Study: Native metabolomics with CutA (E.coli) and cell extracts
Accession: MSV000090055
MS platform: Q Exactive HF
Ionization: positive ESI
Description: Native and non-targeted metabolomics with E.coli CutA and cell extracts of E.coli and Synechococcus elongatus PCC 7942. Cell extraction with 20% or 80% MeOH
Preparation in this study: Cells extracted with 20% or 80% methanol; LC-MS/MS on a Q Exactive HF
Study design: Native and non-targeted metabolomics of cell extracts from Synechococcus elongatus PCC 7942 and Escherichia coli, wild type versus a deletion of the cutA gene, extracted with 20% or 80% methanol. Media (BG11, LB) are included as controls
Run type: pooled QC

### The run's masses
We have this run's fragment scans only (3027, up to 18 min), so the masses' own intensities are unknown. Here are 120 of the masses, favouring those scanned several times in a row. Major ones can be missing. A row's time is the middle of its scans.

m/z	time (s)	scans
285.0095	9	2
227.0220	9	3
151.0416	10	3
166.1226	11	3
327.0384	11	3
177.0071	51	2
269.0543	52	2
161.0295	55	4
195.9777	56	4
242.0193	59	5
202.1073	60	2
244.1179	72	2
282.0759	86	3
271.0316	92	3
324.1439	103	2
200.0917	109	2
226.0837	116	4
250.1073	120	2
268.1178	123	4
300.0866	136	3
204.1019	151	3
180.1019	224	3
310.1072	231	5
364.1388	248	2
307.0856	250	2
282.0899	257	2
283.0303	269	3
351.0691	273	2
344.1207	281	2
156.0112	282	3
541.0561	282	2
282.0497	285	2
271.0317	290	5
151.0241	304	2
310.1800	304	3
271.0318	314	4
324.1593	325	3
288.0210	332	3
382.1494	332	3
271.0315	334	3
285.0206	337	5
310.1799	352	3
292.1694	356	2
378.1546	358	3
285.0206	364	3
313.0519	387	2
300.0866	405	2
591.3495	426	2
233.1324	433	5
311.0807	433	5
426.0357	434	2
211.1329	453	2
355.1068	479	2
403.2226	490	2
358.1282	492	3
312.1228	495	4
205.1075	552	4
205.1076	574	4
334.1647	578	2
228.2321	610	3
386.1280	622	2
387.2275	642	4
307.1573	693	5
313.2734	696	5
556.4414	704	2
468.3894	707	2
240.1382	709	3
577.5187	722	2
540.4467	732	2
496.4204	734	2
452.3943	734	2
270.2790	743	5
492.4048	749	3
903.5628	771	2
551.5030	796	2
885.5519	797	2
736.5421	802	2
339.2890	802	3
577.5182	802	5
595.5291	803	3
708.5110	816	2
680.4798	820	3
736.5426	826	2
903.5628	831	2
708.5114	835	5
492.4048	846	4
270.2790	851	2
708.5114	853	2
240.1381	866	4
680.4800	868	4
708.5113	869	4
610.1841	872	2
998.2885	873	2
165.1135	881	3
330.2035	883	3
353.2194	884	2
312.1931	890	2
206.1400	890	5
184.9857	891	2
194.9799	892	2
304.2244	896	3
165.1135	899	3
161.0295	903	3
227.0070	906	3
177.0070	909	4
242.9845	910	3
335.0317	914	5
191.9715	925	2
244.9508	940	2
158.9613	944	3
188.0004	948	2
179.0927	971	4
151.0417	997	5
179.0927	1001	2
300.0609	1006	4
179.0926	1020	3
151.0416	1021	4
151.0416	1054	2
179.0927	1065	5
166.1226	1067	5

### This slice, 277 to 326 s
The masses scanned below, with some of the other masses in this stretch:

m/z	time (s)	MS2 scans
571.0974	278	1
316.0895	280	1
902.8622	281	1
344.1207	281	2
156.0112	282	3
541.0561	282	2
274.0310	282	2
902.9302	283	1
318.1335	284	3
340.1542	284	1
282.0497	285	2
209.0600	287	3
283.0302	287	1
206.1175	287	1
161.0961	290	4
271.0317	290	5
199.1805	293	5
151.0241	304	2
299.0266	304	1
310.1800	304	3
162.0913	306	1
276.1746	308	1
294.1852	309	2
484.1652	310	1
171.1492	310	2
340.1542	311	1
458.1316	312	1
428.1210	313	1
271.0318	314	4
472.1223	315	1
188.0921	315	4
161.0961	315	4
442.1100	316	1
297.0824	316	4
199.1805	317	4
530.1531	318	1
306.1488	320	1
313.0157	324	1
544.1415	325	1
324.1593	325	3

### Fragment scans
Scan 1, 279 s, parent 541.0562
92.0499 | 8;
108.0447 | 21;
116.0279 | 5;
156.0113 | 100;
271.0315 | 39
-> By mass alone: 108.0447 C6H6NO+, 92.0499 C6H6N+.

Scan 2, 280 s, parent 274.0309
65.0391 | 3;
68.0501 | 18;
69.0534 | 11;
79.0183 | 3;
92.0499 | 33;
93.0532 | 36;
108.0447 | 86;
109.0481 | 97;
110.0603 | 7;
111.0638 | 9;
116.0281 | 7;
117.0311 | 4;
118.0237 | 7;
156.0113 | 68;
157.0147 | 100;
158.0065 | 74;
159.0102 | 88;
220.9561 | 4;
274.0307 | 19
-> By mass alone: 108.0447 C6H6NO+, 92.0499 C6H6N+, 68.0501 C4H6N+. Candidate ion formulas, none certain: C9H12N3O3S2+ 0.20.

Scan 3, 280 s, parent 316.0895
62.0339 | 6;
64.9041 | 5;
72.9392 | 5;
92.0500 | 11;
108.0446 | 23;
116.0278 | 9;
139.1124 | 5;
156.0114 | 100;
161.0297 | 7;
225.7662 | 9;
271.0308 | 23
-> By mass alone: 108.0446 C6H6NO+, 92.0500 C6H6N+.

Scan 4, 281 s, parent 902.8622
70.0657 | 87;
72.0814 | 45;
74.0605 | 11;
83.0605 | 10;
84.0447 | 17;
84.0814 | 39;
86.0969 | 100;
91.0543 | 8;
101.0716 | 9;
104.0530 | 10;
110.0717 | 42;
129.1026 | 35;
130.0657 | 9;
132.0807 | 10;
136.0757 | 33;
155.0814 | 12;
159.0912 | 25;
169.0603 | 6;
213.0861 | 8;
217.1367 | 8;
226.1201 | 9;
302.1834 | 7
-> By mass alone: 155.0814 C7H11N2O2+, 136.0757 C8H10NO+, 132.0807 C9H10N+, 130.0657 C9H8N+, 129.1026 C6H13N2O+, 110.0717 C5H8N3+, 101.0716 C4H9N2O+, 91.0543 C7H7+, 86.0969 C5H12N+, 84.0814 C5H10N+, 84.0447 C4H6NO+, 83.0605 C4H7N2+, 74.0605 C3H8NO+, 72.0814 C4H10N+, 70.0657 C4H8N+.

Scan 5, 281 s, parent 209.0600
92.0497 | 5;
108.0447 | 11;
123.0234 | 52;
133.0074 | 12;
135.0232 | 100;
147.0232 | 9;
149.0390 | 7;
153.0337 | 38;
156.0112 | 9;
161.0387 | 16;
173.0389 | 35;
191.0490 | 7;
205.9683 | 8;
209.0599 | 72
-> Formula only (level 4): ion C14H9O2+; adduct uncertain.

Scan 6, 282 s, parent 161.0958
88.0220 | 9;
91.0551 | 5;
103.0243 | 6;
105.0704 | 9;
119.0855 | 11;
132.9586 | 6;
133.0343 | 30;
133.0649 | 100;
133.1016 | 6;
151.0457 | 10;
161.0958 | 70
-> The ion is C11H13O+.
Peak assignments:
  91.0551 C7H7+ loss of C4H6O
  105.0704 C8H9+ loss of C3H4O
  119.0855 C9H11+ loss of C2H2O
  133.0649 C9H9O+ loss of C2H4
  133.1016 C10H13+ loss of CO
  161.0958 C11H13O+ (precursor)
Structure candidates, most likely first:
  Ethyl 3-phenylpropionate, CCOC(=O)CCc1ccccc1 as [M+H-H2O]+, p=0.32
  3-(4-ethylphenyl)propanoic Acid, CCc1ccc(CCC(=O)O)cc1 as [M+H-H2O]+, p=0.04
  1-(4-ethylphenyl)prop-2-en-1-one, C=CC(=O)c1ccc(CC)cc1 as [M+H]+, p=0.04
  other, p=0.60

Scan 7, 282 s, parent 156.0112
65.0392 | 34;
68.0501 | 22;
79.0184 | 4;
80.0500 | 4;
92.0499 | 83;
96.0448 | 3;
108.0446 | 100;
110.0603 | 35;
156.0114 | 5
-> [M+H-H2O]+ of C6H7NO3S; best candidate, uncertain: Sulfanilic acid, Nc1ccc(S(=O)(=O)O)cc1. Likely class: Benzene and substituted derivatives.
Peak assignments:
  65.0392 C5H5+ loss of CHNO2S
  68.0501 C4H6N+ loss of C2O2S
  92.0499 C6H6N+ loss of O2S
  108.0446 C6H6NO+ loss of OS
  156.0114 C6H6NO2S+ (precursor)
Structure candidates for C6H7NO3S [M+H-H2O]+, most likely first:
  Sulfanilic acid, Nc1ccc(S(=O)(=O)O)cc1, p=0.66
  other, p=0.34

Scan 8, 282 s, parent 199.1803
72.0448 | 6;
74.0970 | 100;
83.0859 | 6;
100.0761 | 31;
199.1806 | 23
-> C11H23N2O+; most likely C11H22N2O as [M+H]+. No structure assigned. Likely class: Organic carbonic acids and derivatives.
Peak assignments:
  72.0448 C3H6NO+
  74.0970 C4H12N+
  83.0859 C6H11+
  100.0761 C5H10NO+ loss of C6H13N
  199.1806 C11H23N2O+ (precursor)
Structure candidates for C11H22N2O [M+H]+, most likely first:
  3-cyclohexyl-1,1-diethylurea, CCN(CC)C(=O)NC1CCCCC1, p=0.20
  other, p=0.80

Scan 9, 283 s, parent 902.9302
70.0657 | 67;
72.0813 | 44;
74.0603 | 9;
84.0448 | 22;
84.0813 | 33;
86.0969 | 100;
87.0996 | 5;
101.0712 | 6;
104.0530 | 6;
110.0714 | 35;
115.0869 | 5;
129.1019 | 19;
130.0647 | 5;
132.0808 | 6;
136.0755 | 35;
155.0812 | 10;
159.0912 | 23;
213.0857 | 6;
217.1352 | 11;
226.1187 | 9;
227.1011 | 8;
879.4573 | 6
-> By mass alone: 136.0755 C8H10NO+, 132.0808 C9H10N+, 115.0869 C5H11N2O+, 110.0714 C5H8N3+, 101.0712 C4H9N2O+, 86.0969 C5H12N+, 84.0813 C5H10N+, 84.0448 C4H6NO+, 74.0603 C3H8NO+, 72.0813 C4H10N+, 70.0657 C4H8N+.

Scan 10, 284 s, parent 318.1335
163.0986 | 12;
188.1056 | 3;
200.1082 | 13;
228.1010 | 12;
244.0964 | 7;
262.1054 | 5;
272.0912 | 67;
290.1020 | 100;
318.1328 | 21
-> C17H20NO5+; most likely C17H19NO5 as [M+H]+. No structure assigned.
Peak assignments:
  163.0986 C10H13NO+•
  200.1082 C13H14NO+
  244.0964 C14H14NO3+ loss of C3H6O2
  290.1020 C15H16NO5+ loss of C2H4
  318.1328 C17H20NO5+ (precursor)

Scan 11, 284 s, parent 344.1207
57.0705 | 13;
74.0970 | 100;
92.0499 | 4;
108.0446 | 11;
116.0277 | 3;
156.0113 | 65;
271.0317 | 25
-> By mass alone: 108.0446 C6H6NO+, 74.0970 C4H12N+.

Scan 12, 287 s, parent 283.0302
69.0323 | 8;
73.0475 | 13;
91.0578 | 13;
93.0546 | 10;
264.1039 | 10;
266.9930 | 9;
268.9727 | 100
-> Reads as inorganic or metal-containing ion.

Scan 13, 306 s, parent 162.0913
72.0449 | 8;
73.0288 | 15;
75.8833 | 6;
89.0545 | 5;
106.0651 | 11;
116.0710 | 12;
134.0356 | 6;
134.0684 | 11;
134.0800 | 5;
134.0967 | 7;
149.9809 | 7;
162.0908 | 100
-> Tentative composition C10H12NO+.

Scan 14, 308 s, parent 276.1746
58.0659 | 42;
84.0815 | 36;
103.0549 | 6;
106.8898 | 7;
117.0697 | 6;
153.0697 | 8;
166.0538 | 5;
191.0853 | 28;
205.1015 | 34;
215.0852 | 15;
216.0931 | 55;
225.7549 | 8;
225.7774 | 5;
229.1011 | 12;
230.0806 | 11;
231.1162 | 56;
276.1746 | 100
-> The ion is C20H22N+. Likely class: Dibenzocycloheptenes.
Peak assignments:
  58.0659 C3H8N+
  84.0815 C5H10N+
  103.0549 C8H7+
  117.0697 C9H9+
  153.0697 C12H9+
  191.0853 C15H11+ loss of C5H11N
  205.1015 C16H13+ loss of C4H9N
  216.0931 C17H12+•
  276.1746 C20H22N+ (precursor)

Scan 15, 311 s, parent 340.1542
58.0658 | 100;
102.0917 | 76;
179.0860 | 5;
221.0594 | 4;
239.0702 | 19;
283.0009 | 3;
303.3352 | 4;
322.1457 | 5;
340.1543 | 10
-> C20H22NO4+; most likely C20H21NO4 as [M+H]+. No structure assigned.
Peak assignments:
  58.0658 C3H8N+
  102.0917 C5H12NO+
  179.0860 C14H11+
  239.0702 C15H11O3+
  340.1543 C20H22NO4+ (precursor)
Structure candidates for C20H21NO4 [M+H]+, most likely first:
  CN(C)CC(O)COc1ccc2c(=O)cc(-c3ccccc3)oc2c1, p=0.45
  other, p=0.55

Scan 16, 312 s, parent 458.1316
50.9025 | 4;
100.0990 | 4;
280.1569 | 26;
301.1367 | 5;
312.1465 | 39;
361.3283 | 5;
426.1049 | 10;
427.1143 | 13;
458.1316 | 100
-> Candidate ion formulas, none certain: C14H31NNaO10P2+ 0.16.

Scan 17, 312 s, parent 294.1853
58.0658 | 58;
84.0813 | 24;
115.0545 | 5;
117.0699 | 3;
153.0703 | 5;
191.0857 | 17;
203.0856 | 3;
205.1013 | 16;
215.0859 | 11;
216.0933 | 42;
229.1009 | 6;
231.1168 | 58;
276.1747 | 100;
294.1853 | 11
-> Likely E-10-Hydroxyamitriptyline, CN(C)CCC=C1c2ccccc2CC(O)c2ccccc21 (C20H23NO, [M+H]+). Likely class: Dibenzocycloheptenes.
Peak assignments:
  58.0658 C3H8N+ dimethyliminium
  84.0813 C5H10N+
  115.0545 C9H7+
  153.0703 C12H9+
  191.0857 C15H11+
  205.1013 C16H13+ loss of C4H11NO
  216.0933 C17H12+•
  231.1168 C18H15+
  276.1747 C20H22N+ loss of H2O
  294.1853 C20H24NO+ (precursor)
Structure candidates for C20H23NO [M+H]+, most likely first:
  E-10-Hydroxyamitriptyline, CN(C)CCC=C1c2ccccc2CC(O)c2ccccc21, p=0.72
  CN(C)CCCC1(O)c2ccccc2C=Cc2ccccc21, p=0.05
  other, p=0.23

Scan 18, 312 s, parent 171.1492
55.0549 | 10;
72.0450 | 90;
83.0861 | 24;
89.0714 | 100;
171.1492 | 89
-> C9H19N2O+; most likely C9H18N2O as [M+H]+. No structure assigned.
Peak assignments:
  55.0549 C4H7+
  72.0450 C3H6NO+ loss of C6H13N
  83.0861 C6H11+ loss of C3H8N2O
  89.0714 C3H9N2O+ loss of C6H10
  171.1492 C9H19N2O+ (precursor)
Structure candidates for C9H18N2O [M+H]+, most likely first:
  3-Cyclohexyl-1,1-dimethylurea, CN(C)C(=O)NC1CCCCC1, p=0.28
  other, p=0.72

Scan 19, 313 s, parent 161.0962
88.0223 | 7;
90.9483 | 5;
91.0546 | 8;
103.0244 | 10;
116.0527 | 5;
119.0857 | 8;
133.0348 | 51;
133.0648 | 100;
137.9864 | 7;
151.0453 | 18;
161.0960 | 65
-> The ion is C11H13O+.
Peak assignments:
  91.0546 C7H7+ loss of C4H6O
  119.0857 C9H11+ loss of C2H2O
  133.0648 C9H9O+ loss of C2H4
  161.0960 C11H13O+ (precursor)
Structure candidates, most likely first:
  Ethyl 3-phenylpropionate, CCOC(=O)CCc1ccccc1 as [M+H-H2O]+, p=0.32
  3-(4-ethylphenyl)propanoic Acid, CCc1ccc(CCC(=O)O)cc1 as [M+H-H2O]+, p=0.04
  1-(4-ethylphenyl)prop-2-en-1-one, C=CC(=O)c1ccc(CC)cc1 as [M+H]+, p=0.04
  other, p=0.60

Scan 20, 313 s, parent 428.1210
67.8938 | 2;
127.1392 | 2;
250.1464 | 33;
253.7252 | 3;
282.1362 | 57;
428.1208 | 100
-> Candidate ion formulas, none certain: C13H29NNaO9P2+ 0.15.

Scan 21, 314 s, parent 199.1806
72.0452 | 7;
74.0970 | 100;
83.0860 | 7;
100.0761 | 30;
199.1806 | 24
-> C11H23N2O+; most likely C11H22N2O as [M+H]+. No structure assigned. Likely class: Organic carbonic acids and derivatives.
Peak assignments:
  72.0452 C3H6NO+
  74.0970 C4H12N+
  83.0860 C6H11+
  100.0761 C5H10NO+ loss of C6H13N
  199.1806 C11H23N2O+ (precursor)
Structure candidates for C11H22N2O [M+H]+, most likely first:
  3-cyclohexyl-1,1-diethylurea, CCN(CC)C(=O)NC1CCCCC1, p=0.20
  other, p=0.80

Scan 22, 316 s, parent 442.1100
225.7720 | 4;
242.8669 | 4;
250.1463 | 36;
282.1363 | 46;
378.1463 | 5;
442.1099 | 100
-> Candidate ion formulas, none certain: C18H24N3O6S2+ 0.20.

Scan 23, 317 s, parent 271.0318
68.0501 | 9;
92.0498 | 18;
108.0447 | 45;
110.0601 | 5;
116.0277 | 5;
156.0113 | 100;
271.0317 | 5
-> C9H10N4O2S2, seen as [M+H]+. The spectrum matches sulfamethizole, c1cc(S(=O)(=O)Nc2nnc(C)s2)ccc1N (MSI level 2). Class: Benzenoids > Benzene and substituted derivatives.
Peak assignments:
  68.0501 C4H6N+
  92.0498 C6H6N+ (piece *c1ccc(N)cc1)
  108.0447 C6H6NO+
  110.0601 C6H8NO+
  116.0277 C3H6N3S+
  156.0113 C6H6NO2S+ (piece *S(=O)(=O)c1ccc(N)cc1)
  271.0317 C9H11N4O2S2+ (precursor)

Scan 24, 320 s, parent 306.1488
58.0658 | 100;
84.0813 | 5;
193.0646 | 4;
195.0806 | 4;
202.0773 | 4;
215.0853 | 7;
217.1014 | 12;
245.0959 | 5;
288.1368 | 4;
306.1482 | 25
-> Tentative composition C20H20NO2+.
Peak assignments:
  58.0658 C3H8N+
  84.0813 C5H10N+
  193.0646 C14H9O+
  215.0853 C17H11+ loss of C3H9NO2
  217.1014 C17H13+ loss of C3H7NO2
  245.0959 C18H13O+ loss of C2H7NO
  306.1482 C20H20NO2+ (precursor)

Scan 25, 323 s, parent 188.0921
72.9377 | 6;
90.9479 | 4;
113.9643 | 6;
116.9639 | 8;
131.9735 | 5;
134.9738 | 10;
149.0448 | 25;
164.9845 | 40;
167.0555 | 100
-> Reads as siloxane background ion.

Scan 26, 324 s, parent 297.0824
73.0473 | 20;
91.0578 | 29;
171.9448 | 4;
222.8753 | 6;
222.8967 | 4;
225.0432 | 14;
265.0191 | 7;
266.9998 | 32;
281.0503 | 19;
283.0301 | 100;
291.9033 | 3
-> Probably not a sample metabolite as such: iron adduct ion, FeC10H25O4S+.

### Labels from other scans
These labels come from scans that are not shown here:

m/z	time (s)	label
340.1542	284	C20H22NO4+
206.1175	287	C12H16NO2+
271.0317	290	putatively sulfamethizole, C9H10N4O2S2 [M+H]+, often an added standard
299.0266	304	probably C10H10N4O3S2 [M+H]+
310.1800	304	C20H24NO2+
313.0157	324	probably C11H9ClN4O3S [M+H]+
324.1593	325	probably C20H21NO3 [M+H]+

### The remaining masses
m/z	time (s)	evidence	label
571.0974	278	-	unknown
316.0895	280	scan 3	unknown
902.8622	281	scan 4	unknown
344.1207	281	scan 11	unknown
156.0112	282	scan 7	tentatively Sulfanilic acid, C6H7NO3S [M+H-H2O]+, usually a lab contaminant
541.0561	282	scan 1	unknown
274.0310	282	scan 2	unknown
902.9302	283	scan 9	unknown
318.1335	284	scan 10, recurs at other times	probably C17H19NO5 [M+H]+ (perhaps background, or a peak's tail)
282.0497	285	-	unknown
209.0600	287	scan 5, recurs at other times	C14H9O2+ (perhaps background, or a peak's tail)
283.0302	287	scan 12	probably an inorganic or metal-containing ion
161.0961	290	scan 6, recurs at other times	C11H13O+ (perhaps background, or a peak's tail)
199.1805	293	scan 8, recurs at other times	probably C11H22N2O [M+H]+ (perhaps background, or a peak's tail)
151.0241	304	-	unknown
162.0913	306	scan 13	tentatively C10H12NO+
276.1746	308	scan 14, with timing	probably [M+H-H2O]+ of the molecule that gives 294.1852 (likely E-10-Hydroxyamitriptyline)
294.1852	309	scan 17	likely E-10-Hydroxyamitriptyline, C20H23NO [M+H]+
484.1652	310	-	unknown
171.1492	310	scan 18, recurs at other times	probably C9H18N2O [M+H]+ (perhaps background, or a peak's tail)
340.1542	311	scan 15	probably C20H21NO4 [M+H]+
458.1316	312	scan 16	unknown
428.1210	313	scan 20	unknown
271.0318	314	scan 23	putatively sulfamethizole, C9H10N4O2S2 [M+H]+, often an added standard
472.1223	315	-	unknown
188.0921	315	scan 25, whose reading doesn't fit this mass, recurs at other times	unknown (perhaps background, or a peak's tail)
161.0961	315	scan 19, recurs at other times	C11H13O+ (perhaps background, or a peak's tail)
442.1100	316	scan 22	unknown
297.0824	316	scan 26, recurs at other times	probably an iron adduct ion (perhaps background, or a peak's tail)
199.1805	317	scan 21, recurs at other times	probably C11H22N2O [M+H]+ (perhaps background, or a peak's tail)
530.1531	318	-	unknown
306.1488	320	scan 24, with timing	probably [M+H-H2O]+ of the molecule that gives 324.1593 (C20H21NO3)
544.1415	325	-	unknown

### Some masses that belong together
- At 309 s, 2 masses probably come from one molecule, likely E-10-Hydroxyamitriptyline (C20H23NO): 294.1852 [M+H]+ and 276.1746 [M+H-H2O]+.
- At 325 s, 2 masses probably come from one molecule, C20H21NO3: 324.1593 [M+H]+ and 306.1488 [M+H-H2O]+.